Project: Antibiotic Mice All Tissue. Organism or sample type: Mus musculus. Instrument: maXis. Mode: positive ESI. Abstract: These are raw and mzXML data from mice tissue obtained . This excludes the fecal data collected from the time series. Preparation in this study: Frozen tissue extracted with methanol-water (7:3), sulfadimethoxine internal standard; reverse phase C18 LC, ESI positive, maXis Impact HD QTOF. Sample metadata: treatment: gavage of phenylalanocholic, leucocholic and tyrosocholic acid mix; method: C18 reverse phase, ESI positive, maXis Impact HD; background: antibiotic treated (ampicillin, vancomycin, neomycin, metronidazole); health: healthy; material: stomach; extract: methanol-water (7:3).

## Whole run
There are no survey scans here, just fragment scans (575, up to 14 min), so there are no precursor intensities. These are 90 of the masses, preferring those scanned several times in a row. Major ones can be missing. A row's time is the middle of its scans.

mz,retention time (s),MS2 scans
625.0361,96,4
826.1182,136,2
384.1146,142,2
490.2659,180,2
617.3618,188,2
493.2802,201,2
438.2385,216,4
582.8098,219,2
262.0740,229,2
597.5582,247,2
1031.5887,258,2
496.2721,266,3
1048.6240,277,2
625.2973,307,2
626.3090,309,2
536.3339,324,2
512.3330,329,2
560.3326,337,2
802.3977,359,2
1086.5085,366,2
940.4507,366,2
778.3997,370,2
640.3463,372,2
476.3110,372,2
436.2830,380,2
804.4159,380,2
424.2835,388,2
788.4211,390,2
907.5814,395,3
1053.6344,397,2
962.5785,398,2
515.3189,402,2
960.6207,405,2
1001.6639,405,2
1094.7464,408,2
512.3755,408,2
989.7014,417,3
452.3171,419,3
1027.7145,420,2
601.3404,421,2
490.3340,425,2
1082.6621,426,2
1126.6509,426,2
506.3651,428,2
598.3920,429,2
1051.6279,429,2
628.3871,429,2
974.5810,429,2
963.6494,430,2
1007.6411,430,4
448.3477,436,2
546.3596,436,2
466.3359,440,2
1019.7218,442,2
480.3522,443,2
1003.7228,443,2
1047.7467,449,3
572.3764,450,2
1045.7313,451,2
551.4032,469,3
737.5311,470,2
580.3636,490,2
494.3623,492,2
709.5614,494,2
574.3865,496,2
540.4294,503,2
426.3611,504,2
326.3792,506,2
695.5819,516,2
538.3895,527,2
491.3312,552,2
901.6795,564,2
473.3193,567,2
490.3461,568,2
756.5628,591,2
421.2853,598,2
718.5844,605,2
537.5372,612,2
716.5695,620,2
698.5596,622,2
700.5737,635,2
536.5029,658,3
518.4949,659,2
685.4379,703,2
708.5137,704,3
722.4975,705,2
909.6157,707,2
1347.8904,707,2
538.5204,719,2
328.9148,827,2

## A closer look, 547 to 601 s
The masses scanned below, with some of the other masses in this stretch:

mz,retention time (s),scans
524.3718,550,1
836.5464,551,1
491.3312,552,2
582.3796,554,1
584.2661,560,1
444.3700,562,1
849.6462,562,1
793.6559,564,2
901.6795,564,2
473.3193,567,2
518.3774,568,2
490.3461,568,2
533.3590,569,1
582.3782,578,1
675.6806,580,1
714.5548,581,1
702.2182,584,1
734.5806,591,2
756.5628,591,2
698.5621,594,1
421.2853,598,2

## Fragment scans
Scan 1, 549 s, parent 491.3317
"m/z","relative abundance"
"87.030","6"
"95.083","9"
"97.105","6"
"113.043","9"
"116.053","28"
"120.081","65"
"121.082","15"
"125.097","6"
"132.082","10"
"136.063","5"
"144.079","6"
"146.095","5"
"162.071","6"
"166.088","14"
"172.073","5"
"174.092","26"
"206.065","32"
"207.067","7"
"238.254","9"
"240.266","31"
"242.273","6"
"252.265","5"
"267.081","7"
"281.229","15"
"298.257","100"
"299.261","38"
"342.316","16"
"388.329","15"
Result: C28H47N2O3S+; most likely C28H46N2O3S as [M+H]+. No structure assigned. (p = 0.93).
Fragment ions: 113.043: C6H9S+ | 116.053: C5H10NS+ | 120.081: C8H10N+ | 125.097: C8H13O+ | 144.079: C10H10N+ | 146.095: C10H12N+ | 174.092: C11H12NO+ | 206.065: C11H12NOS+ | 238.254: C16H32N+ | 240.266: C16H34N+ | 281.229: C18H33S+ | 298.257: C18H36NS+ (loss of C10H11NO3)
Structure candidates for C28H46N2O3S [M+H]+, most likely first: CCCCCCCCCCCCCCCC1NC(C(=O)NC(Cc2ccccc2)C(=O)O)CS1 (in silico), p=19% | not listed, p=81%

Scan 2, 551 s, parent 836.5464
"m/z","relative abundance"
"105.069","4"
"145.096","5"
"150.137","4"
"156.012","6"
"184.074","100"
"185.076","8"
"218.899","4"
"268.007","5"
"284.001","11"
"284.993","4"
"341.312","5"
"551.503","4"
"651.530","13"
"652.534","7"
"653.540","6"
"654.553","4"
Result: Likely the lipid PS 40:6 (C46H78NO10P, [M+H]+). This scan alone may not settle the call. (p = 0.85).
Fragment ions: 105.069: C8H9+

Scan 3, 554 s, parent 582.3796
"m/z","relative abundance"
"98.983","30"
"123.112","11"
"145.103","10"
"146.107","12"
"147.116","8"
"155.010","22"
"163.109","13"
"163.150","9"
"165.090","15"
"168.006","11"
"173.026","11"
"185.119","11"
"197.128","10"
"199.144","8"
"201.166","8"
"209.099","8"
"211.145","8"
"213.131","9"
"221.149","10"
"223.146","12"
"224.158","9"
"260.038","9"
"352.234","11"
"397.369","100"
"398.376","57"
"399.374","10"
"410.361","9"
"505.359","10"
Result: Likely the lipid LPS 22:0 (C28H56NO9P, [M+H]+). (p = 0.81).
Fragment ions: 98.983: H4O4P+ | 147.116: C11H15+ | 155.010: C3H8O5P+ | 163.150: C12H19+ | 165.090: C10H13O2+ | 197.128: C8H22O3P+ | 209.099: C8H17O6+ | 211.145: C9H24O3P+ | 397.369: C25H49O3+ (loss of C3H8NO6P) | 410.361: C25H48NO3+ (loss of C3H9O6P)

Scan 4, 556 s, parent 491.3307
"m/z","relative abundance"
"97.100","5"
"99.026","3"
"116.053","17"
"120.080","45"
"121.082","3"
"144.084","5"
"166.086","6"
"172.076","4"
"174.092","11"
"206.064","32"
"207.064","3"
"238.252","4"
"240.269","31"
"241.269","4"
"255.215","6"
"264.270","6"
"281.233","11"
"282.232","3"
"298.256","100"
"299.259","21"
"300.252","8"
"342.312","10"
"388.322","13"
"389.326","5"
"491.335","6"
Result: C28H47N2O3S+; most likely C28H46N2O3S as [M+H]+. No structure assigned. (p = 0.98).
Fragment ions: 97.100: C7H13+ | 116.053: C5H10NS+ | 120.080: C8H10N+ | 144.084: C7H14NS+ | 166.086: C9H12NO2+ | 174.092: C11H12NO+ | 206.064: C11H12NOS+ | 240.269: C16H34N+ | 255.215: C16H31S+ | 264.270: C18H34N+ | 298.256: C18H36NS+ (loss of C10H11NO3) | 300.252: C17H34NO3+ (loss of C11H13NS) | 491.335: C28H47N2O3S+ (precursor)
Structure candidates for C28H46N2O3S [M+H]+, most likely first: CCCCCCCCCCCCCCCC1NC(C(=O)NC(Cc2ccccc2)C(=O)O)CS1 (in silico), p=19% | not listed, p=81%

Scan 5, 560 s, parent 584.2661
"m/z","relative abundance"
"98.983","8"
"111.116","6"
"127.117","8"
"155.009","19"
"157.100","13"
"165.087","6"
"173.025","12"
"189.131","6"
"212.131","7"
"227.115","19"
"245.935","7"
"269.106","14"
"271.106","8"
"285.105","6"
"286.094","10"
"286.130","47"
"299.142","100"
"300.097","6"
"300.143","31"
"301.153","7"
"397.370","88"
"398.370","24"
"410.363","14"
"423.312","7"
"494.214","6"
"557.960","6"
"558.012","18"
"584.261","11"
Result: Low-mass fragments fit 111.116 C8H15+.

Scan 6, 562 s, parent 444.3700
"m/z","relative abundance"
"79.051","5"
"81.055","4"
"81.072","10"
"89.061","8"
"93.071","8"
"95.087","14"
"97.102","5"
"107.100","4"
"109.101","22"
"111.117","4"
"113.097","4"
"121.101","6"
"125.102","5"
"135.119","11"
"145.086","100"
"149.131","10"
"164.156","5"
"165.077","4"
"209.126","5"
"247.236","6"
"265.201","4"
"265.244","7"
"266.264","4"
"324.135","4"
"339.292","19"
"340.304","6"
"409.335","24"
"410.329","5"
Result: Tentative composition C25H50NO5+.
Fragment ions: 93.071: C7H9+ | 95.087: C7H11+ | 97.102: C7H13+ | 109.101: C8H13+ | 111.117: C8H15+ | 121.101: C9H13+ | 145.086: C7H13O3+ | 149.131: C11H17+ | 165.077: C6H13O5+ | 409.335: C25H45O4+ (loss of H2O + NH3) | 410.329: C24H44NO4+

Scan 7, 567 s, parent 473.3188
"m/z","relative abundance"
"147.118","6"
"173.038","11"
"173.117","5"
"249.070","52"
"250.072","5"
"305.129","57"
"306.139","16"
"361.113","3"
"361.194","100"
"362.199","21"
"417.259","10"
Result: C29H46O3P+; most likely C29H45O3P as [M+H]+. No structure assigned. (p = 0.93). Likely class: Benzene and substituted derivatives.
Fragment ions: 147.118: C11H15+ | 305.129: C17H22O3P+ (loss of C12H24) | 361.194: C21H30O3P+ (loss of C8H16) | 417.259: C25H38O3P+ (loss of C4H8)
Structure candidates for C29H45O3P [M+H]+, most likely first: CC(C)(C)c1ccc(OP(C)(=O)Oc2ccc(C(C)(C)C)cc2C(C)(C)C)c(C(C)(C)C)c1, p=25% | bis(2,4-ditert-butylphenyl) methyl phosphite, COP(Oc1ccc(C(C)(C)C)cc1C(C)(C)C)Oc1ccc(C(C)(C)C)cc1C(C)(C)C, p=14% | Cc1cc(C(C)(C)C)c(OP(O)Oc2ccc(C(C)(C)C)cc2C(C)(C)C)c(C(C)(C)C)c1, p=11% | not listed, p=50%

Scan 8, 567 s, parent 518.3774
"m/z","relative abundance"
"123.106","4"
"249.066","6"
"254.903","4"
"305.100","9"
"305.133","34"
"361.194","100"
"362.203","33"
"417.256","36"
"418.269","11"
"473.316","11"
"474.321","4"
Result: Ranked ion formulas (unconfirmed): C38H48N+ 0.10. Neutral losses: C2H7N to 473.316.

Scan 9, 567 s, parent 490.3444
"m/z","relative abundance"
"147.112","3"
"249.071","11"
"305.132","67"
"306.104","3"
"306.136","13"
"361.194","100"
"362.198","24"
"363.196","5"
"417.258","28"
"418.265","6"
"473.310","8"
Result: Appears at about the same time as scan 7, and together they fit one molecule, C29H45O3P, as [M+H]+ there and [M+NH4]+ here. So this ion is probably C29H49NO3P+.
Fragment ions: 305.132: C17H22O3P+ (loss of C12H27N) | 361.194: C21H30O3P+ (loss of C8H19N) | 417.258: C25H38O3P+ (loss of C4H11N)
Structure candidates for C29H45O3P [M+NH4]+, most likely first: CC(C)(C)c1ccc(OP(C)(=O)Oc2ccc(C(C)(C)C)cc2C(C)(C)C)c(C(C)(C)C)c1, p=24% | bis(2,4-ditert-butylphenyl) methyl phosphite, COP(Oc1ccc(C(C)(C)C)cc1C(C)(C)C)Oc1ccc(C(C)(C)C)cc1C(C)(C)C, p=7% | not listed, p=69%

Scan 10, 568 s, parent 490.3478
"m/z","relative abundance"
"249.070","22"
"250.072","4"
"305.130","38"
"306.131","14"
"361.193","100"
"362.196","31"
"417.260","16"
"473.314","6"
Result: Elutes with scan 7, and together they fit one molecule, C29H45O3P, as [M+H]+ there and [M+NH4]+ here. That would make the ion C29H49NO3P+.
Fragment ions: 305.130: C17H22O3P+ (loss of C12H27N) | 361.193: C21H30O3P+ (loss of C8H19N) | 473.314: C29H46O3P+ (loss of NH3)
Structure candidates for C29H45O3P [M+NH4]+, most likely first: CC(C)(C)c1ccc(OP(C)(=O)Oc2ccc(C(C)(C)C)cc2C(C)(C)C)c(C(C)(C)C)c1, p=24% | bis(2,4-ditert-butylphenyl) methyl phosphite, COP(Oc1ccc(C(C)(C)C)cc1C(C)(C)C)Oc1ccc(C(C)(C)C)cc1C(C)(C)C, p=7% | not listed, p=69%

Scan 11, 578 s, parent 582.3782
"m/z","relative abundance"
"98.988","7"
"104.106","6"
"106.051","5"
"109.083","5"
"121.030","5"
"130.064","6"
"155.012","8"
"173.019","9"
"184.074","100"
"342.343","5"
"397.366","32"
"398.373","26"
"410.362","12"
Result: A weak lead: LPS 22:0, C28H56NO9P, [M+H]+. (p = 0.52).
Fragment ions: 104.106: C5H14NO+ | 106.051: C3H8NO3+ | 130.064: C9H8N+ | 173.019: C3H10O6P+ | 397.366: C25H49O3+ (loss of C3H8NO6P) | 410.362: C25H48NO3+ (loss of C3H9O6P)

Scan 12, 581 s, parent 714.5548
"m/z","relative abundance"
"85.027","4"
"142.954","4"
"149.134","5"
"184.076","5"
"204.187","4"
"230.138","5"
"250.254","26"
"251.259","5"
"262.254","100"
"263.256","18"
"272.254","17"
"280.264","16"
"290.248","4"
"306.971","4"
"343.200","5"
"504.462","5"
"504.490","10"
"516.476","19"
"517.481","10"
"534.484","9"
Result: A weak lead: HexCer 34:2;O3, C40H75NO9, [M+H]+. (p = 0.50).
Fragment ions: 85.027: C4H5O2+ | 149.134: C11H17+ | 184.076: C12H10NO+ | 230.138: C11H20NO4+ | 250.254: C17H32N+ | 262.254: C18H32N+ | 280.264: C18H34NO+ | 504.462: C29H62NO5+ | 516.476: C34H62NO2+ (loss of C6H14O7) | 534.484: C34H64NO3+ (loss of C6H12O6)

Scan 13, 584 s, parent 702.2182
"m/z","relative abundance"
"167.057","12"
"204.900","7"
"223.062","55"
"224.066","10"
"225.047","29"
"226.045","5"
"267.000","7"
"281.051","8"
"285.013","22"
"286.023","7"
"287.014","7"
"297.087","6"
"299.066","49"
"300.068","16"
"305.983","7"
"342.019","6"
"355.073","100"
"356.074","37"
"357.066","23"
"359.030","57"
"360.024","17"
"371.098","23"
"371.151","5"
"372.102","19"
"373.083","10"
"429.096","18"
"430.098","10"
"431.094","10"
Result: Likely siloxane background ion. (p = 0.95)

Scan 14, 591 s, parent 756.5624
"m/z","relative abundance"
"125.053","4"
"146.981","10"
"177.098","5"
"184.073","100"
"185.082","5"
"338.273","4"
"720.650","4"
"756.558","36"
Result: A weak lead: PC 34:3, C42H78NO8P, [M+H]+. This scan alone may not settle the call. (p = 0.69).
Fragment ions: 184.073: C5H15NO4P+ | 185.082: C9H13O4+ | 756.558: C42H79NO8P+ (precursor)

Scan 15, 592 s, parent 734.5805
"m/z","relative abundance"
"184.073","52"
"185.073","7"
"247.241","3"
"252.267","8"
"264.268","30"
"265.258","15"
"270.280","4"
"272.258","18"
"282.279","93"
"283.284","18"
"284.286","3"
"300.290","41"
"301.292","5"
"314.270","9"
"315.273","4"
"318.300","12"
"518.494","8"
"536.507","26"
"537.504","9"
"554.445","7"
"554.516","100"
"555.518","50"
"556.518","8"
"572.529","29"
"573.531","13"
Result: Neutral losses: C6H10O5 to 572.529, C6H12O6 to 554.516.

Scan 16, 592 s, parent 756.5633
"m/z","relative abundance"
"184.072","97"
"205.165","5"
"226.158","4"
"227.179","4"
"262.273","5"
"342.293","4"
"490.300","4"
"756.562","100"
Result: A weak lead: PC 34:3, C42H78NO8P, [M+H]+. This scan alone may not settle the call. (p = 0.60).
Fragment ions: 184.072: C5H15NO4P+

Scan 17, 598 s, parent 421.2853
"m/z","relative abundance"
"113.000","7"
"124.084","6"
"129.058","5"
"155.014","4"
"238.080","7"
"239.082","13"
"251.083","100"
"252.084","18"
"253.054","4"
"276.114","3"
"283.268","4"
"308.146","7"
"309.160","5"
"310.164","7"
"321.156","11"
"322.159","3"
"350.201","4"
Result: C27H37N2O2+; most likely C27H36N2O2 as [M+H]+. No structure assigned. (p = 0.75).
Fragment ions: 239.082: C14H11N2O2+ (loss of C13H26) | 251.083: C15H11N2O2+ (loss of C12H26) | 309.160: C19H21N2O2+ (loss of C8H16) | 321.156: C20H21N2O2+ (loss of C7H16)
Structure candidates for C27H36N2O2 [M+H]+, most likely first: 1-(2-ethylhexylamino)-4-(pentylamino)anthracene-9,10-dione, CCCCCNc1ccc(NCC(CC)CCCC)c2c1C(=O)c1ccccc1C2=O, p=13% | CCCCCCCCNc1ccc(NCCCCC)c2c1C(=O)c1ccccc1C2=O (in silico), p=10% | not listed, p=77%

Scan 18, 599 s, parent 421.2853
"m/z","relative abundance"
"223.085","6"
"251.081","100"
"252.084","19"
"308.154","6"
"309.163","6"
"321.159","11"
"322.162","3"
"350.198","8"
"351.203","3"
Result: C27H37N2O2+; most likely C27H36N2O2 as [M+H]+. No structure assigned. (p = 0.98).
Fragment ions: 223.085: C14H11N2O+ (loss of C13H26O) | 251.081: C15H11N2O2+ (loss of C12H26) | 309.163: C19H21N2O2+ (loss of C8H16) | 321.159: C20H21N2O2+ (loss of C7H16)
Structure candidates for C27H36N2O2 [M+H]+, most likely first: 1-(2-ethylhexylamino)-4-(pentylamino)anthracene-9,10-dione, CCCCCNc1ccc(NCC(CC)CCCC)c2c1C(=O)c1ccccc1C2=O, p=10% | CCCCCCCCNc1ccc(NCCCCC)c2c1C(=O)c1ccccc1C2=O (in silico), p=9% | CCCCC(CC)CNc1ccc(NCCC(C)C)c2c1C(=O)c1ccccc1C2=O, p=9% | not listed, p=72%

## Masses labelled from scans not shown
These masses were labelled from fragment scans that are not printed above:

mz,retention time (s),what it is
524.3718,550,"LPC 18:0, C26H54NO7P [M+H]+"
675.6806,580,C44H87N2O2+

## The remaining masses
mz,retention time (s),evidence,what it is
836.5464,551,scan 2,"likely PS 40:6, C46H78NO10P [M+H]+"
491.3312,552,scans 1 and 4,probably C28H46N2O3S [M+H]+
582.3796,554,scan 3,"likely LPS 22:0, C28H56NO9P [M+H]+"
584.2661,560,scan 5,unknown
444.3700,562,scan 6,tentatively C25H50NO5+
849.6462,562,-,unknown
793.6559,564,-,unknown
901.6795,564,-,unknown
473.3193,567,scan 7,probably C29H45O3P [M+H]+
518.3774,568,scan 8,unknown
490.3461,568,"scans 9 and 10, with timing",probably [M+NH4]+ of the molecule that gives 473.3193 (C29H45O3P)
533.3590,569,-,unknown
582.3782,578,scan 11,"tentatively LPS 22:0, C28H56NO9P [M+H]+"
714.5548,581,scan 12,"tentatively HexCer 34:2;O3, C40H75NO9 [M+H]+"
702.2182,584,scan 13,probably a siloxane background ion
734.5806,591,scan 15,unknown
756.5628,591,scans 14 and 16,"tentatively PC 34:3, C42H78NO8P [M+H]+"
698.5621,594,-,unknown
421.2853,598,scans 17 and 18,probably C27H36N2O2 [M+H]+

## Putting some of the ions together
- At 567 s, 2 masses probably come from one molecule, C29H45O3P: 473.3193 [M+H]+ and 490.3461 [M+NH4]+.